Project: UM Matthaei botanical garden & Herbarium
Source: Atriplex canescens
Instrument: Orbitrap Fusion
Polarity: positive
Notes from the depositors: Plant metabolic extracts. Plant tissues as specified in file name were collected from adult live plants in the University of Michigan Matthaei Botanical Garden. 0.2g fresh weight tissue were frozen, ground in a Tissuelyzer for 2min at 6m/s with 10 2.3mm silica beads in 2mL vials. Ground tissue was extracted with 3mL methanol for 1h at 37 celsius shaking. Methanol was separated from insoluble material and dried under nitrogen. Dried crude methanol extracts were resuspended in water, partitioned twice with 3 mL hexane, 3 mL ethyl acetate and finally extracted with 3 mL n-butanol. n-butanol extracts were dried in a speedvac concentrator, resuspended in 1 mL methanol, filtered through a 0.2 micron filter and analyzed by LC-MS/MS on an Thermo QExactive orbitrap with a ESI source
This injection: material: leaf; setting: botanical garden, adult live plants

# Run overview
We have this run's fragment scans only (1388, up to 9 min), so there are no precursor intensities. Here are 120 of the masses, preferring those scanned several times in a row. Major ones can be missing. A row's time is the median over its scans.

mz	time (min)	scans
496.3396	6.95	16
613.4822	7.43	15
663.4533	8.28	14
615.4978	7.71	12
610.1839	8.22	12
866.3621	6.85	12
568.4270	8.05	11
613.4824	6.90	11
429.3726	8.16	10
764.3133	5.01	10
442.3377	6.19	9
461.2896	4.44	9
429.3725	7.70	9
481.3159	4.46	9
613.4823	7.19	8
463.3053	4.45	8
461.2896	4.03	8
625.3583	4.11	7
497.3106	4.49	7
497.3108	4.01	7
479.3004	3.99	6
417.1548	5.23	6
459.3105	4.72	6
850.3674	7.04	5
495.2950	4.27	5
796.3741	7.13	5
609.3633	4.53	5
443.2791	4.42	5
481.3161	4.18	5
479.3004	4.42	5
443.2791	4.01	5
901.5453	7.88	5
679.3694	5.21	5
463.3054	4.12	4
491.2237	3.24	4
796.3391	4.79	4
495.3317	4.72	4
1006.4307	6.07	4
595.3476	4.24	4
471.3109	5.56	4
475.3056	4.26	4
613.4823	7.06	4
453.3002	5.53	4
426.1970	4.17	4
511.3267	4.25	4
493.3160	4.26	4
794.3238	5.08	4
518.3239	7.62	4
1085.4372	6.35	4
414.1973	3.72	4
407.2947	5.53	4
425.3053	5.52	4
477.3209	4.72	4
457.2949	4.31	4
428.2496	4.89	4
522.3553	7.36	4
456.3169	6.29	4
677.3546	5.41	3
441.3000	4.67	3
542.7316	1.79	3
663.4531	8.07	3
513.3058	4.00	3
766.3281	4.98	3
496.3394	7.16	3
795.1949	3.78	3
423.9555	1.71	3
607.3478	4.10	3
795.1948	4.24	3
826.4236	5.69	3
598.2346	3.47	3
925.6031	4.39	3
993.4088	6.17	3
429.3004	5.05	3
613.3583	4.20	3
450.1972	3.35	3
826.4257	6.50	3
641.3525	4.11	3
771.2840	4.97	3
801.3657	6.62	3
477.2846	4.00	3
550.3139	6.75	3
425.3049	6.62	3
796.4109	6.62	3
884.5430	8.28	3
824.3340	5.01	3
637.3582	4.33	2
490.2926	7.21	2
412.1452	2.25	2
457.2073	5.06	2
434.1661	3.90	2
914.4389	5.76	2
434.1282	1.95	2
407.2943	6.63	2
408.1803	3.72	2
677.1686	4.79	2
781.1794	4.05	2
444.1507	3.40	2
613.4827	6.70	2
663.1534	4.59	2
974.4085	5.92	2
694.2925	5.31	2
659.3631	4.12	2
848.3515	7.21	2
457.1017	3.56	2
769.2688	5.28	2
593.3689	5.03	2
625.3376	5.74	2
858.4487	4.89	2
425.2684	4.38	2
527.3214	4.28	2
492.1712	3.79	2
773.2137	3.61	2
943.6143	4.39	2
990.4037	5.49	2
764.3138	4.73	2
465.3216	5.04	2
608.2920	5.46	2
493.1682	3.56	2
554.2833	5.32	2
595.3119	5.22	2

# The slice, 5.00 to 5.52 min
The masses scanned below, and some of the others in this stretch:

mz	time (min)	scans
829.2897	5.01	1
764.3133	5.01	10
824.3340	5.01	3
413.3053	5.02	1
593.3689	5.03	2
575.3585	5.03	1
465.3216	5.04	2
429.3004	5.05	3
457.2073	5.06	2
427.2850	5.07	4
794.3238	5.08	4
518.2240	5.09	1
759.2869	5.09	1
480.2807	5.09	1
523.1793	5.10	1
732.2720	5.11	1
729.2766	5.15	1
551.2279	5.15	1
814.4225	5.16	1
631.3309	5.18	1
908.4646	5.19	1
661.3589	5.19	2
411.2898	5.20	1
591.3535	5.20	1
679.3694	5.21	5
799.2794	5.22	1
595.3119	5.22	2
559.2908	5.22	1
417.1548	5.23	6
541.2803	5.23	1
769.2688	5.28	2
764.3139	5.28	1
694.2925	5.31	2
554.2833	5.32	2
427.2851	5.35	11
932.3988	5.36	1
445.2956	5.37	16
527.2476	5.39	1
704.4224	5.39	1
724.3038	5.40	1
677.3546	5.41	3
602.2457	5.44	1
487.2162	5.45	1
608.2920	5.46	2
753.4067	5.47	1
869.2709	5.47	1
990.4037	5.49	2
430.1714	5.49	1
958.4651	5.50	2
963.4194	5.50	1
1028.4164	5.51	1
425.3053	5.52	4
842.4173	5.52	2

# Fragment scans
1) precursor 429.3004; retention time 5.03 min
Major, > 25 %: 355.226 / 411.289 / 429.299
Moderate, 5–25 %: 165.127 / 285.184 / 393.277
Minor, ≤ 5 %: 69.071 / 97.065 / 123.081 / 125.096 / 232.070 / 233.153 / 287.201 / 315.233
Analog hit: Ecdysterone | CC(C)(O)CCC(O)C(C)(O)C1CCC2(O)C3=CC(=O)C4CC(O)C(O)CC4(C)C3CCC12C | [M+H-2H2O]+ | delta -15.9949 | -O. That gives C27H41O4+. The formula is firmer than the structure.
Annotated peaks: m/z 69.071 C5H9+; m/z 97.065 C6H9O+; m/z 123.081 C8H11O+; m/z 125.096 C8H13O+; m/z 165.127 C11H17O+; m/z 233.153 C15H21O2+; m/z 285.184 C19H25O2+; m/z 287.201 C19H27O2+; m/z 315.233 C21H31O2+; m/z 355.226 C23H31O3+ loss of C4H10O; m/z 393.277 C27H37O2+ loss of 2 H2O; m/z 411.289 C27H39O3+ loss of H2O; m/z 429.299 C27H41O4+ precursor

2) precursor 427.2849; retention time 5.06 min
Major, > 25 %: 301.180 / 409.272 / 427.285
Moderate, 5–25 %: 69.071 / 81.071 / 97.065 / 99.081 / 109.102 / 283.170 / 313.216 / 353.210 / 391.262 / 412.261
The ion is C27H39O4+. Estimated probability 0.99. Likely class: Steroids and steroid derivatives.
Annotated peaks: m/z 69.071 C5H9+; m/z 81.071 C6H9+; m/z 97.065 C6H9O+; m/z 99.081 C6H11O+; m/z 109.102 C8H13+; m/z 283.170 C19H23O2+; m/z 301.180 C19H25O3+; m/z 313.216 C21H29O2+; m/z 353.210 C23H29O3+ loss of C4H10O; m/z 391.262 C27H35O2+ loss of 2 H2O; m/z 412.261 C26H36O4+•; m/z 427.285 C27H39O4+ precursor

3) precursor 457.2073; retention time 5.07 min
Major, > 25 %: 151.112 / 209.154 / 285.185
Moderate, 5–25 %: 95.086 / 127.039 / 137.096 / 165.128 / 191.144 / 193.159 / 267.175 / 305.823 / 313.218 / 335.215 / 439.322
C22H33O10+; most likely C22H32O10 as [M+H]+. No structure assigned. Estimated probability 0.87.
Possible structures for C22H32O10 [M+H]+ (probability): 0.15 CC1=CC(=O)CC(C)(C)C1C=CC(C)OC1OC(COC(=O)CC(=O)O)C(O)C(O)C1O (in silico); 0.85 other
Annotated peaks: m/z 95.086 C7H11+; m/z 127.039 C6H7O3+; m/z 137.096 C9H13O+; m/z 151.112 C10H15O+; m/z 165.128 C11H17O+; m/z 191.144 C13H19O+; m/z 193.159 C13H21O+; m/z 209.154 C13H21O2+; m/z 267.175 C19H23O+; m/z 285.185 C19H25O2+

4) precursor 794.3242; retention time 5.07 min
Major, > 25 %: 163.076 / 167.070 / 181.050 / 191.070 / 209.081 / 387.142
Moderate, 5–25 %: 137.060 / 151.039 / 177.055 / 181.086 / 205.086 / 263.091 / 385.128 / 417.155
Tentatively COc1cc(C(O)C(CO)Oc2c(OC)cc(C3OC(c4cc(OC)c(O)c(OC)c4)C4COCC34)cc2OC)ccc1OC1OC(CO)C(O)C(O)C1O or a related isomer (C38H48O17, [M+NH4]+). Estimated probability 0.51. Likely class: Lignan glycosides.
Annotated peaks: m/z 137.060 C8H9O2+; m/z 151.039 C8H7O3+; m/z 163.076 C10H11O2+; m/z 167.070 C9H11O3+; m/z 177.055 C10H9O3+; m/z 181.050 C9H9O4+; m/z 181.086 C10H13O3+; m/z 191.070 C11H11O3+; m/z 205.086 C12H13O3+; m/z 209.081 C11H13O4+; m/z 263.091 C14H15O5+; m/z 385.128 C21H21O7+; m/z 417.155 C22H25O8+

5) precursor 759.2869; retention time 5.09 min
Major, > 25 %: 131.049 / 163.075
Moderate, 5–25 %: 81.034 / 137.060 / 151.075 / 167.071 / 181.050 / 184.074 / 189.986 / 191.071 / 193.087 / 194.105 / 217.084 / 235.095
Appears at about the same time as scan 4, and the two masses fit one molecule, C38H48O17, as [M+NH4]+ there and [M+H-H2O]+ here. The ion is then C38H47O16+.
Annotated peaks: m/z 81.034 C5H5O+; m/z 131.049 C9H7O+; m/z 137.060 C8H9O2+; m/z 151.075 C9H11O2+; m/z 163.075 C10H11O2+; m/z 167.071 C9H11O3+; m/z 181.050 C9H9O4+; m/z 191.071 C11H11O3+; m/z 193.087 C11H13O3+

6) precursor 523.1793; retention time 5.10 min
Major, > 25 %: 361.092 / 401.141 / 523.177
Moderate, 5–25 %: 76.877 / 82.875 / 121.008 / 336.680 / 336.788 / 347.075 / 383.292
Best ion formula, uncertain: C23H32NaO12+. Estimated probability 0.55.
Annotated peaks: m/z 347.075 C15H16NaO8+; m/z 401.141 C16H26NaO10+; m/z 523.177 C23H32NaO12+ precursor

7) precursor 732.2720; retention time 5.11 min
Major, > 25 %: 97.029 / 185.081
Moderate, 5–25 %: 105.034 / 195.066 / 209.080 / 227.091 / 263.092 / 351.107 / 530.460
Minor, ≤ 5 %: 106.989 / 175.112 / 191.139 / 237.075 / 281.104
Best ion formula, uncertain: C32H46NO18+. Estimated probability 0.86.
Annotated peaks: m/z 97.029 C5H5O2+; m/z 105.034 C7H5O+; m/z 175.112 C12H15O+; m/z 185.081 C9H13O4+; m/z 195.066 C10H11O4+; m/z 209.080 C11H13O4+; m/z 227.091 C11H15O5+; m/z 237.075 C12H13O5+; m/z 263.092 C14H15O5+; m/z 281.104 C14H17O6+; m/z 351.107 C17H19O8+

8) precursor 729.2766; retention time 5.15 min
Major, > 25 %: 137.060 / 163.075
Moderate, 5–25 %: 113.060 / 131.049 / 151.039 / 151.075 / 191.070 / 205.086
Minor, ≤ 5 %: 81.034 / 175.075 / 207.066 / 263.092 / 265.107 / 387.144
Best ion formula, uncertain: C37H45O15+. Estimated probability 0.65.
Annotated peaks: m/z 113.060 C6H9O2+; m/z 131.049 C9H7O+; m/z 137.060 C8H9O2+; m/z 151.039 C8H7O3+; m/z 151.075 C9H11O2+; m/z 163.075 C10H11O2+; m/z 191.070 C11H11O3+; m/z 205.086 C12H13O3+; m/z 387.144 C21H23O7+

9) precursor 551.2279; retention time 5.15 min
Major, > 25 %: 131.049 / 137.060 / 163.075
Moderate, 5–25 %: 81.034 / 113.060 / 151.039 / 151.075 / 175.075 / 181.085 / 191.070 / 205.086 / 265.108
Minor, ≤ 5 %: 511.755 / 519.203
Best ion formula, uncertain: C31H35O9+. Estimated probability 0.51.
Annotated peaks: m/z 81.034 C5H5O+; m/z 113.060 C6H9O2+; m/z 131.049 C9H7O+; m/z 137.060 C8H9O2+; m/z 151.039 C8H7O3+; m/z 151.075 C9H11O2+; m/z 163.075 C10H11O2+; m/z 175.075 C11H11O2+; m/z 181.085 C10H13O3+; m/z 191.070 C11H11O3+; m/z 205.086 C12H13O3+; m/z 265.108 C14H17O5+; m/z 519.203 C30H31O8+ loss of CH4O

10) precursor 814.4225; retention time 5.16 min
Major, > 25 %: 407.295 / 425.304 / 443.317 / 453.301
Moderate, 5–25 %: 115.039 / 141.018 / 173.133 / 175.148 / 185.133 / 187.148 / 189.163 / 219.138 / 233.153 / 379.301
C40H64NO16+; most likely C40H60O16 as [M+NH4]+. No structure assigned. Estimated probability 0.99. Likely class: Steroids and steroid derivatives.
Annotated peaks: m/z 115.039 C5H7O3+; m/z 141.018 C6H5O4+; m/z 173.133 C13H17+; m/z 175.148 C13H19+; m/z 185.133 C14H17+; m/z 187.148 C14H19+; m/z 189.163 C14H21+; m/z 219.138 C14H19O2+; m/z 379.301 C27H39O+; m/z 407.295 C28H39O2+; m/z 425.304 C28H41O3+; m/z 443.317 C28H43O4+; m/z 453.301 C29H41O4+

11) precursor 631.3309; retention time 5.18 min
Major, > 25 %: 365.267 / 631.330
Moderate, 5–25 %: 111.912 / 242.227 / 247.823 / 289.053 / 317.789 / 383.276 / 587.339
C29H52NaO13+; most likely C29H52O13 as [M+Na]+. No structure assigned. A better scan would help confirm this. Estimated probability 0.77.
Annotated peaks: m/z 289.053 C9H14NaO9+; m/z 383.276 C20H40NaO5+; m/z 587.339 C28H52NaO11+ loss of CO2; m/z 631.330 C29H52NaO13+ precursor

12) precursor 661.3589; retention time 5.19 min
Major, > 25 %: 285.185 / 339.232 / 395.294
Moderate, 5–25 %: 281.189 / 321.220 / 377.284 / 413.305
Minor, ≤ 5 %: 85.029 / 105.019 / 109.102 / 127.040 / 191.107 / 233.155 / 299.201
The ion is C36H53O11+. Estimated probability 0.94. Likely class: Steroids and steroid derivatives.
Annotated peaks: m/z 191.107 C12H15O2+; m/z 281.189 C20H25O+; m/z 285.185 C19H25O2+; m/z 321.220 C23H29O+; m/z 339.232 C23H31O2+; m/z 377.284 C27H37O+; m/z 395.294 C27H39O2+; m/z 413.305 C27H41O3+

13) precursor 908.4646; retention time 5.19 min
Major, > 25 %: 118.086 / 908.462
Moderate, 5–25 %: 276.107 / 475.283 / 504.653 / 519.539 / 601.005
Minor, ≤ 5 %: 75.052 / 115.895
Best ion formula, uncertain: C46H70NO17+. Another ion of the same compound would help confirm this. Estimated probability 0.57.
Annotated peaks: m/z 118.086 C5H12NO2+; m/z 276.107 C11H18NO7+; m/z 475.283 C31H39O4+; m/z 908.462 C46H70NO17+ precursor

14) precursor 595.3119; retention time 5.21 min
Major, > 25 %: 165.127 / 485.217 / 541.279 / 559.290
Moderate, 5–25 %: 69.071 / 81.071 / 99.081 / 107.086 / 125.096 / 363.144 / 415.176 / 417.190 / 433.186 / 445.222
Neutral losses: 2 H2O to 559.290. Low-mass fragments fit 125.096 C8H13O+, 107.086 C8H11+, 99.081 C6H11O+, 81.071 C6H9+, 69.071 C5H9+. Tentative formulas, best first: C32H43N4O7+ 0.12. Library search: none.

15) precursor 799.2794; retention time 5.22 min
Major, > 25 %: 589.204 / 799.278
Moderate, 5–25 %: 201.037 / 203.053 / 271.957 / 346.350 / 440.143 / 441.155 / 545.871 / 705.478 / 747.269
C38H48NaO17+; most likely C38H48O17 as [M+Na]+. No structure assigned. A better scan would help confirm this. Estimated probability 0.91.
Possible structures for C38H48O17 [M+Na]+ (probability): 0.06 COc1cc(C2Oc3c(OC)cc(C=CCO)cc3C2CO)cc(OC)c1OC(CO)C(O)c1cc(OC)c(OC2OC(CO)C(O)C(O)C2O)c(OC)c1 (in silico); 0.05 COc1cc(C2OCC3C(c4cc(OC)c(OC(CO)C(O)c5cc(OC)c(OC6OC(CO)C(O)C(O)C6O)c(OC)c5)c(OC)c4)OCC23)ccc1O (in silico); 0.89 other
Annotated peaks: m/z 201.037 C6H10NaO6+; m/z 203.053 C6H12NaO6+; m/z 440.143 C22H25NaO8+•; m/z 441.155 C24H25O8+; m/z 589.204 C31H34NaO10+; m/z 799.278 C38H48NaO17+ precursor

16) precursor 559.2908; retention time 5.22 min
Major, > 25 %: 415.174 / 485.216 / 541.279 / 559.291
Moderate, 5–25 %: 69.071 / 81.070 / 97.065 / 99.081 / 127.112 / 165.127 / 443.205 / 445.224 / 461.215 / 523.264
Best ion formula, uncertain: C31H43O9+. Estimated probability 0.82.
Annotated peaks: m/z 69.071 C5H9+; m/z 81.070 C6H9+; m/z 97.065 C6H9O+; m/z 99.081 C6H11O+; m/z 127.112 C8H15O+; m/z 165.127 C11H17O+; m/z 415.174 C23H27O7+; m/z 443.205 C25H31O7+; m/z 445.224 C25H33O7+; m/z 485.216 C27H33O8+ loss of C4H10O; m/z 541.279 C31H41O8+ loss of H2O; m/z 559.291 C31H43O9+ precursor

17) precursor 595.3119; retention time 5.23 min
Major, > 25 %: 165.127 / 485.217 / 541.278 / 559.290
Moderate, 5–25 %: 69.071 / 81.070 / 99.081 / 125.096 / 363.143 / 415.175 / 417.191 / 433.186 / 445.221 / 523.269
Neutral losses: 2 H2O to 559.290. Low-mass fragments fit 99.081 C6H11O+, 81.070 C6H9+, 69.071 C5H9+. Tentative formulas, best first: C32H43N4O7+ 0.12. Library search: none.

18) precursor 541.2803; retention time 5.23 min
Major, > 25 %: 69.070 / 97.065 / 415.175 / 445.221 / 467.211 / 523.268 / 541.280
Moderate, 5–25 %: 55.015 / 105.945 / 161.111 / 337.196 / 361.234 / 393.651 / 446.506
Best ion formula, uncertain: C32H37N4O4+. A better scan would help confirm this.

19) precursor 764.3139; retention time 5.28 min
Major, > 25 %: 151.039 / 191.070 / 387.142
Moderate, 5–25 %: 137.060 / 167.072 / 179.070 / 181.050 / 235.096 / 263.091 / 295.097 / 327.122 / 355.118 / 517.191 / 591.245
Tentatively COc1cc(C2OC(c3cc(OC)c(OC(CO)C(O)c4ccc(OC5OC(CO)C(O)C(O)C5O)c(OC)c4)c(OC)c3)C3COCC23)ccc1O or a related isomer (C37H46O16, [M+NH4]+). Estimated probability 0.52. Likely class: Lignan glycosides.
Annotated peaks: m/z 137.060 C8H9O2+; m/z 151.039 C8H7O3+; m/z 179.070 C10H11O3+; m/z 181.050 C9H9O4+; m/z 191.070 C11H11O3+; m/z 235.096 C13H15O4+; m/z 263.091 C14H15O5+; m/z 295.097 C18H15O4+; m/z 327.122 C19H19O5+; m/z 355.118 C20H19O6+; m/z 387.142 C21H23O7+; m/z 517.191 C23H33O13+; m/z 591.245 C30H39O12+

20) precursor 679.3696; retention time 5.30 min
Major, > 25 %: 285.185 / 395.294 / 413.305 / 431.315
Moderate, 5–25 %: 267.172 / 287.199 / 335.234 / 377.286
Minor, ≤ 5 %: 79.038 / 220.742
The ion is C36H55O12+. Estimated probability 0.93. Likely class: Steroids and steroid derivatives.
Annotated peaks: m/z 285.185 C19H25O2+; m/z 377.286 C27H37O+; m/z 395.294 C27H39O2+; m/z 413.305 C27H41O3+; m/z 431.315 C27H43O4+

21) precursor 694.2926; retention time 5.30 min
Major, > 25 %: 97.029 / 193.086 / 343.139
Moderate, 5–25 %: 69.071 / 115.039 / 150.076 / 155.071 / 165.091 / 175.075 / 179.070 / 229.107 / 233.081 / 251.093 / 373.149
Tentative formulas, best first: C30H48NO17+ 0.81. The first would be C30H44O17 as [M+NH4]+. Under C30H48NO17+: fragment formulas: 373.149 C17H25O9+, 343.139 C16H23O8+, 251.093 C13H15O5+, 233.081 C13H13O4+, 229.107 C11H17O5+, 193.086 C11H13O3+, 179.070 C10H11O3+, 175.075 C11H11O2+, 165.091 C10H13O2+, 155.071 C8H11O3+, 150.076 C5H12NO4+, 115.039 C5H7O3+, 97.029 C5H5O2+, 69.071 C5H9+. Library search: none.

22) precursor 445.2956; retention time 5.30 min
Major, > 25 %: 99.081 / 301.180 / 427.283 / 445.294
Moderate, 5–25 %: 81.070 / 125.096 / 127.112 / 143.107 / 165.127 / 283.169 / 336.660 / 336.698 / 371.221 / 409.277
The ion is C27H41O5+. Estimated probability 1.00. Likely class: Steroids and steroid derivatives.
Annotated peaks: m/z 81.070 C6H9+; m/z 99.081 C6H11O+; m/z 125.096 C8H13O+; m/z 127.112 C8H15O+; m/z 143.107 C8H15O2+; m/z 165.127 C11H17O+; m/z 283.169 C19H23O2+; m/z 301.180 C19H25O3+; m/z 371.221 C23H31O4+ loss of C4H10O; m/z 427.283 C27H39O4+ loss of H2O; m/z 445.294 C27H41O5+ precursor

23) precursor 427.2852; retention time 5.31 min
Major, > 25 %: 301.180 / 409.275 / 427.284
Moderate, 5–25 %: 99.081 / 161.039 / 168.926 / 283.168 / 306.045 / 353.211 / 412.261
The ion is C27H39O4+. Estimated probability 0.99. Likely class: Steroids and steroid derivatives.
Annotated peaks: m/z 99.081 C6H11O+; m/z 283.168 C19H23O2+; m/z 301.180 C19H25O3+; m/z 353.211 C23H29O3+ loss of C4H10O; m/z 409.275 C27H37O3+ loss of H2O; m/z 412.261 C26H36O4+•; m/z 427.284 C27H39O4+ precursor

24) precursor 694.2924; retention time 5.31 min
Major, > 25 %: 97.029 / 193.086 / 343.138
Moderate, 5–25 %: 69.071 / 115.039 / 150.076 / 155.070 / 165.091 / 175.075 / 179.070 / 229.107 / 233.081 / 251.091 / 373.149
Tentative formulas, best first: C30H48NO17+ 0.87. The first would be C30H44O17 as [M+NH4]+. Under C30H48NO17+: assigned ions: 373.149 C17H25O9+, 343.138 C16H23O8+, 251.091 C13H15O5+, 233.081 C13H13O4+, 229.107 C11H17O5+, 193.086 C11H13O3+, 179.070 C10H11O3+, 175.075 C11H11O2+, 165.091 C10H13O2+, 155.070 C8H11O3+, 150.076 C5H12NO4+, 115.039 C5H7O3+, 97.029 C5H5O2+, 69.071 C5H9+. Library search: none.

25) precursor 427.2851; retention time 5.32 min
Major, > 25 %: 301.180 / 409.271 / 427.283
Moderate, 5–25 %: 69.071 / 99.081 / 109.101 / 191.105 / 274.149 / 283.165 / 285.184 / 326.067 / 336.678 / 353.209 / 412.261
Best ion formula, uncertain: C27H39O4+. A better scan would help confirm this. Estimated probability 0.78.
Annotated peaks: m/z 69.071 C5H9+; m/z 99.081 C6H11O+; m/z 109.101 C8H13+; m/z 285.184 C19H25O2+; m/z 301.180 C19H25O3+; m/z 412.261 C26H36O4+•; m/z 427.283 C27H39O4+ precursor

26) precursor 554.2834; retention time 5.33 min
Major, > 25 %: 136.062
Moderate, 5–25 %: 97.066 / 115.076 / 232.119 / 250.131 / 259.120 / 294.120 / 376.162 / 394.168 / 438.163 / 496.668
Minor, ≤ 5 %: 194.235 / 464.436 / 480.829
Low-mass fragments fit 115.076 C6H11O2+, 97.066 C6H9O+. Formula: undetermined. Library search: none.

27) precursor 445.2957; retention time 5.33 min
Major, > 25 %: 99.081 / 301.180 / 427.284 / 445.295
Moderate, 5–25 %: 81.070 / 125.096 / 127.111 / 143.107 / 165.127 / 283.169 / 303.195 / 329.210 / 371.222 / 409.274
The ion is C27H41O5+. Estimated probability 1.00. Likely class: Steroids and steroid derivatives.
Annotated peaks: m/z 81.070 C6H9+; m/z 99.081 C6H11O+; m/z 125.096 C8H13O+; m/z 127.111 C8H15O+; m/z 143.107 C8H15O2+; m/z 165.127 C11H17O+; m/z 283.169 C19H23O2+; m/z 301.180 C19H25O3+; m/z 303.195 C19H27O3+; m/z 371.222 C23H31O4+ loss of C4H10O; m/z 409.274 C27H37O3+ loss of 2 H2O; m/z 427.284 C27H39O4+ loss of H2O; m/z 445.295 C27H41O5+ precursor

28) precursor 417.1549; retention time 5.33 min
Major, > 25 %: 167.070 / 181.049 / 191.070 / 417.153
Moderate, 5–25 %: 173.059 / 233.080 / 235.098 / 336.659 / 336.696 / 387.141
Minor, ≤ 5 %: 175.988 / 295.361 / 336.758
[M+H-H2O]+ of C22H26O9; best candidate, uncertain: Ciwujiatone, COc1cc(C(=O)C2COC(c3cc(OC)c(O)c(OC)c3)C2CO)cc(OC)c1O. Estimated probability 0.59. Likely class: Furanoid lignans.
Possible structures for C22H26O9 [M+H-H2O]+ (probability): 0.59 Ciwujiatone, COc1cc(C(=O)C2COC(c3cc(OC)c(O)c(OC)c3)C2CO)cc(OC)c1O; 0.03 COc1cc(C2OCC3C2COC3(O)c2cc(OC)c(O)c(OC)c2)cc(OC)c1O (in silico); 0.38 other
Annotated peaks: m/z 167.070 C9H11O3+; m/z 173.059 C11H9O2+; m/z 181.049 C9H9O4+; m/z 191.070 C11H11O3+; m/z 233.080 C13H13O4+; m/z 235.098 C13H15O4+; m/z 417.153 C22H25O8+ precursor

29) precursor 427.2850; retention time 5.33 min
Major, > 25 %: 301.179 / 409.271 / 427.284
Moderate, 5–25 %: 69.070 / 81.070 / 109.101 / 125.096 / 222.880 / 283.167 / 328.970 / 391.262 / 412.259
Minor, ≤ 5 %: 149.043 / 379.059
Best ion formula, uncertain: C27H39O4+. A better scan would help confirm this. Estimated probability 0.78.
Annotated peaks: m/z 69.070 C5H9+; m/z 81.070 C6H9+; m/z 109.101 C8H13+; m/z 125.096 C8H13O+; m/z 301.179 C19H25O3+; m/z 391.262 C27H35O2+ loss of 2 H2O; m/z 427.284 C27H39O4+ precursor

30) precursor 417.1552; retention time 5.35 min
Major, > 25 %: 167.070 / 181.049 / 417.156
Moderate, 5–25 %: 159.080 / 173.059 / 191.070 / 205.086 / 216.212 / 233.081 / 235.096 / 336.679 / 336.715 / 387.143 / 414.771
[M+H-H2O]+ of C22H26O9; best candidate, uncertain: Ciwujiatone, COc1cc(C(=O)C2COC(c3cc(OC)c(O)c(OC)c3)C2CO)cc(OC)c1O. Estimated probability 0.58. Likely class: Furanoid lignans.
Possible structures for C22H26O9 [M+H-H2O]+ (probability): 0.58 Ciwujiatone, COc1cc(C(=O)C2COC(c3cc(OC)c(O)c(OC)c3)C2CO)cc(OC)c1O; 0.03 COc1cc(C2OCC3C2COC3(O)c2cc(OC)c(O)c(OC)c2)cc(OC)c1O (in silico); 0.39 other
Annotated peaks: m/z 159.080 C11H11O+; m/z 167.070 C9H11O3+; m/z 173.059 C11H9O2+; m/z 181.049 C9H9O4+; m/z 191.070 C11H11O3+; m/z 205.086 C12H13O3+; m/z 233.081 C13H13O4+; m/z 235.096 C13H15O4+; m/z 387.143 C21H23O7+ loss of CH2O; m/z 417.156 C22H25O8+ precursor

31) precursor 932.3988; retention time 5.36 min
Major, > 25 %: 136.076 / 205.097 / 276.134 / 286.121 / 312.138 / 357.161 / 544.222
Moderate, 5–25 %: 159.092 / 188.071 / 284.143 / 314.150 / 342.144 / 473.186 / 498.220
Best ion formula, uncertain: C52H58N3O13+. Another ion of the same compound would help confirm this. Estimated probability 0.66.
Annotated peaks: m/z 136.076 C8H10NO+; m/z 159.092 C10H11N2+; m/z 188.071 C11H10NO2+; m/z 205.097 C11H13N2O2+; m/z 276.134 C14H18N3O3+; m/z 284.143 C21H18N+; m/z 286.121 C17H18O4+•; m/z 312.138 C22H18NO+; m/z 314.150 C17H20N3O3+; m/z 342.144 C18H20N3O4+; m/z 357.161 C23H21N2O2+; m/z 473.186 C31H25N2O3+; m/z 544.222 C34H30N3O4+

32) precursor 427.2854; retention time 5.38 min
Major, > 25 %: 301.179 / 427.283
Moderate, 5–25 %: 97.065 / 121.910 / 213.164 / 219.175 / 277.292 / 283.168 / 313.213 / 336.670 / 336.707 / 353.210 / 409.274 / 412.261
Best ion formula, uncertain: C27H39O4+. Estimated probability 0.80.
Annotated peaks: m/z 97.065 C6H9O+; m/z 213.164 C16H21+; m/z 219.175 C15H23O+; m/z 301.179 C19H25O3+; m/z 353.210 C23H29O3+ loss of C4H10O; m/z 409.274 C27H37O3+ loss of H2O; m/z 412.261 C26H36O4+•; m/z 427.283 C27H39O4+ precursor

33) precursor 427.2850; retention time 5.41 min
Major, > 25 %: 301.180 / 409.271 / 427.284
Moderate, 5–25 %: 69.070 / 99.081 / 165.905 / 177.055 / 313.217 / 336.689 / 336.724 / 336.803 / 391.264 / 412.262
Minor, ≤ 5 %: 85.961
Best ion formula, uncertain: C27H39O4+. Estimated probability 0.79.
Possible structures for C27H38O4 [M+H]+ (probability): 0.16 CC1CCC2(OC1)OC1CC3C4CC(=O)C5=CC(=O)CCC5(C)C4CCC3(C)C1C2C; 0.03 CC1CCC2(OC1)OC1CC3C4CCC5CC(=O)C=CC5(C)C4CC(=O)C3(C)C1C2C; 0.81 other
Annotated peaks: m/z 69.070 C5H9+; m/z 99.081 C6H11O+; m/z 177.055 C10H9O3+; m/z 301.180 C19H25O3+; m/z 313.217 C21H29O2+; m/z 391.264 C27H35O2+ loss of 2 H2O; m/z 412.262 C26H36O4+•; m/z 427.284 C27H39O4+ precursor

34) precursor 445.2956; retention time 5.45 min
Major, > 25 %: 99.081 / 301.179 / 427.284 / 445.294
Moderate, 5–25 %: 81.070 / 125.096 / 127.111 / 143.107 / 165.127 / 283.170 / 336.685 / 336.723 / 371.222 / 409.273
The ion is C27H41O5+. Estimated probability 1.00. Likely class: Steroids and steroid derivatives.
Annotated peaks: m/z 81.070 C6H9+; m/z 99.081 C6H11O+; m/z 125.096 C8H13O+; m/z 127.111 C8H15O+; m/z 143.107 C8H15O2+; m/z 165.127 C11H17O+; m/z 283.170 C19H23O2+; m/z 301.179 C19H25O3+; m/z 371.222 C23H31O4+ loss of C4H10O; m/z 409.273 C27H37O3+ loss of 2 H2O; m/z 427.284 C27H39O4+ loss of H2O; m/z 445.294 C27H41O5+ precursor

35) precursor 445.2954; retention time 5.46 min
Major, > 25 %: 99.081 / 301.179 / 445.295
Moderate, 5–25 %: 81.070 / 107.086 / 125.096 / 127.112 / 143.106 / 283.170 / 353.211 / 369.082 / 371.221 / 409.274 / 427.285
The ion is C27H41O5+. Estimated probability 1.00. Likely class: Steroids and steroid derivatives.
Annotated peaks: m/z 81.070 C6H9+; m/z 99.081 C6H11O+; m/z 107.086 C8H11+; m/z 125.096 C8H13O+; m/z 127.112 C8H15O+; m/z 143.106 C8H15O2+; m/z 283.170 C19H23O2+; m/z 301.179 C19H25O3+; m/z 371.221 C23H31O4+ loss of C4H10O; m/z 409.274 C27H37O3+ loss of 2 H2O; m/z 427.285 C27H39O4+ loss of H2O; m/z 445.295 C27H41O5+ precursor

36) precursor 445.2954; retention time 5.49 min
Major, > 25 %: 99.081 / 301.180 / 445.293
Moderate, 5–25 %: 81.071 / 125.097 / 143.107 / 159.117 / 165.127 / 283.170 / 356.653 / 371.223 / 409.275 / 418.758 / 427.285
The ion is C27H41O5+. Estimated probability 1.00. Likely class: Steroids and steroid derivatives.
Annotated peaks: m/z 81.071 C6H9+; m/z 99.081 C6H11O+; m/z 125.097 C8H13O+; m/z 143.107 C8H15O2+; m/z 159.117 C12H15+; m/z 165.127 C11H17O+; m/z 283.170 C19H23O2+; m/z 301.180 C19H25O3+; m/z 371.223 C23H31O4+ loss of C4H10O; m/z 409.275 C27H37O3+ loss of 2 H2O; m/z 427.285 C27H39O4+ loss of H2O; m/z 445.293 C27H41O5+ precursor

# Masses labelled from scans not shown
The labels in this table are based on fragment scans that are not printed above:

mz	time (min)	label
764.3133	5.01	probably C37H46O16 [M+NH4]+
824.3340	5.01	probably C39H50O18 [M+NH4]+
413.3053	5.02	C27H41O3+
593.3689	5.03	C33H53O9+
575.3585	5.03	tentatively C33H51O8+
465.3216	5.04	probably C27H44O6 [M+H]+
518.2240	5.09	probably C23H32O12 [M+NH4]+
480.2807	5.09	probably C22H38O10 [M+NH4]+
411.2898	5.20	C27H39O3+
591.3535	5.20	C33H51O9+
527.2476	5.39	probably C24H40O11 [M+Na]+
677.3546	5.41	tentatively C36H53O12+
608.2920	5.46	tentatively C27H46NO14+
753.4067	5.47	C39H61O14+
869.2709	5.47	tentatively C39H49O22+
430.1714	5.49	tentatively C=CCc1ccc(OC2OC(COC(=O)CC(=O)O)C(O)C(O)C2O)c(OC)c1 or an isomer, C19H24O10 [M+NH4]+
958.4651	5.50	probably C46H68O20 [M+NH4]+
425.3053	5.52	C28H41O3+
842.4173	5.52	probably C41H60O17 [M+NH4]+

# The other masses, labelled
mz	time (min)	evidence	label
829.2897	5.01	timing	probably [M+Na]+ of the molecule that gives 824.3340 (C39H50O18)
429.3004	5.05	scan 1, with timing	probably [M+H-2H2O]+ of the molecule that gives 465.3216 (C27H44O6)
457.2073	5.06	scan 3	probably C22H32O10 [M+H]+
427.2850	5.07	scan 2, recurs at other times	C27H39O4+ (perhaps background, or a peak's tail)
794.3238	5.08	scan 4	tentatively COc1cc(C(O)C(CO)Oc2c(OC)cc(C3OC(c4cc(OC)c(O)c(OC)c4)C4COCC34)cc2OC)ccc1OC1OC(CO)C(O)C(O)C1O or an isomer, C38H48O17 [M+NH4]+
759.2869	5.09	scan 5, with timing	probably [M+H-H2O]+ of the molecule that gives 794.3238 (C38H48O17)
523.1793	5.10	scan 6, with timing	probably [M+Na]+ of the molecule that gives 518.2240 (C23H32O12)
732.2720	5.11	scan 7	tentatively C32H46NO18+
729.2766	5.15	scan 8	tentatively C37H45O15+
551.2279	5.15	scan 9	tentatively C31H35O9+
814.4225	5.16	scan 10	probably C40H60O16 [M+NH4]+
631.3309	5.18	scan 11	probably C29H52O13 [M+Na]+
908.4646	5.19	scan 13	tentatively C46H70NO17+
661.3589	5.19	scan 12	C36H53O11+
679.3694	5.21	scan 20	C36H55O12+
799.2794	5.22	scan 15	probably C38H48O17 [M+Na]+
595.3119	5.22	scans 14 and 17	unassigned
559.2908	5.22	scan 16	tentatively C31H43O9+
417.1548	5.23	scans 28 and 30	tentatively Ciwujiatone, C22H26O9 [M+H-H2O]+
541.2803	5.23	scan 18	tentatively C32H37N4O4+
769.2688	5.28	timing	probably [M+Na]+ of the molecule that gives 764.3139 (C37H46O16)
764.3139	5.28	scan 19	tentatively COc1cc(C2OC(c3cc(OC)c(OC(CO)C(O)c4ccc(OC5OC(CO)C(O)C(O)C5O)c(OC)c4)c(OC)c3)C3COCC23)ccc1O or an isomer, C37H46O16 [M+NH4]+
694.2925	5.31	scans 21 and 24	unassigned
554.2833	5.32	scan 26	unassigned
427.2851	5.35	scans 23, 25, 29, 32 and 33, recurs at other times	C27H39O4+ (perhaps background, or a peak's tail)
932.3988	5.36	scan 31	tentatively C52H58N3O13+
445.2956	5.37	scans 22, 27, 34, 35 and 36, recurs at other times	C27H41O5+ (perhaps background, or a peak's tail)
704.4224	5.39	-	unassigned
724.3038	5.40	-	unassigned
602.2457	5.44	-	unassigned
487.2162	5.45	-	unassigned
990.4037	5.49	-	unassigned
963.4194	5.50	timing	probably [M+Na]+ of the molecule that gives 958.4651 (C46H68O20)
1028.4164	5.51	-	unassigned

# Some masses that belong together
- At 5.01 min, 2 masses probably come from one molecule, C39H50O18: 824.3340 [M+NH4]+ and 829.2897 [M+Na]+.
- At 5.04 min, 2 masses probably come from one molecule, C27H44O6: 465.3216 [M+H]+ and 429.3004 [M+H-2H2O]+.
- At 5.08 min, 2 masses probably come from one molecule, tentatively COc1cc(C(O)C(CO)Oc2c(OC)cc(C3OC(c4cc(OC)c(O)c(OC)c4)C4COCC34)cc2OC)ccc1OC1OC(CO)C(O)C(O)C1O or an isomer (C38H48O17): 794.3238 [M+NH4]+ and 759.2869 [M+H-H2O]+.
- At 5.09 min, 2 masses probably come from one molecule, C23H32O12: 518.2240 [M+NH4]+ and 523.1793 [M+Na]+.
- At 5.28 min, 2 masses probably come from one molecule, tentatively COc1cc(C2OC(c3cc(OC)c(OC(CO)C(O)c4ccc(OC5OC(CO)C(O)C(O)C5O)c(OC)c4)c(OC)c3)C3COCC23)ccc1O or an isomer (C37H46O16): 764.3139 [M+NH4]+ and 769.2688 [M+Na]+.
- At 5.50 min, 2 masses probably come from one molecule, C46H68O20: 958.4651 [M+NH4]+ and 963.4194 [M+Na]+.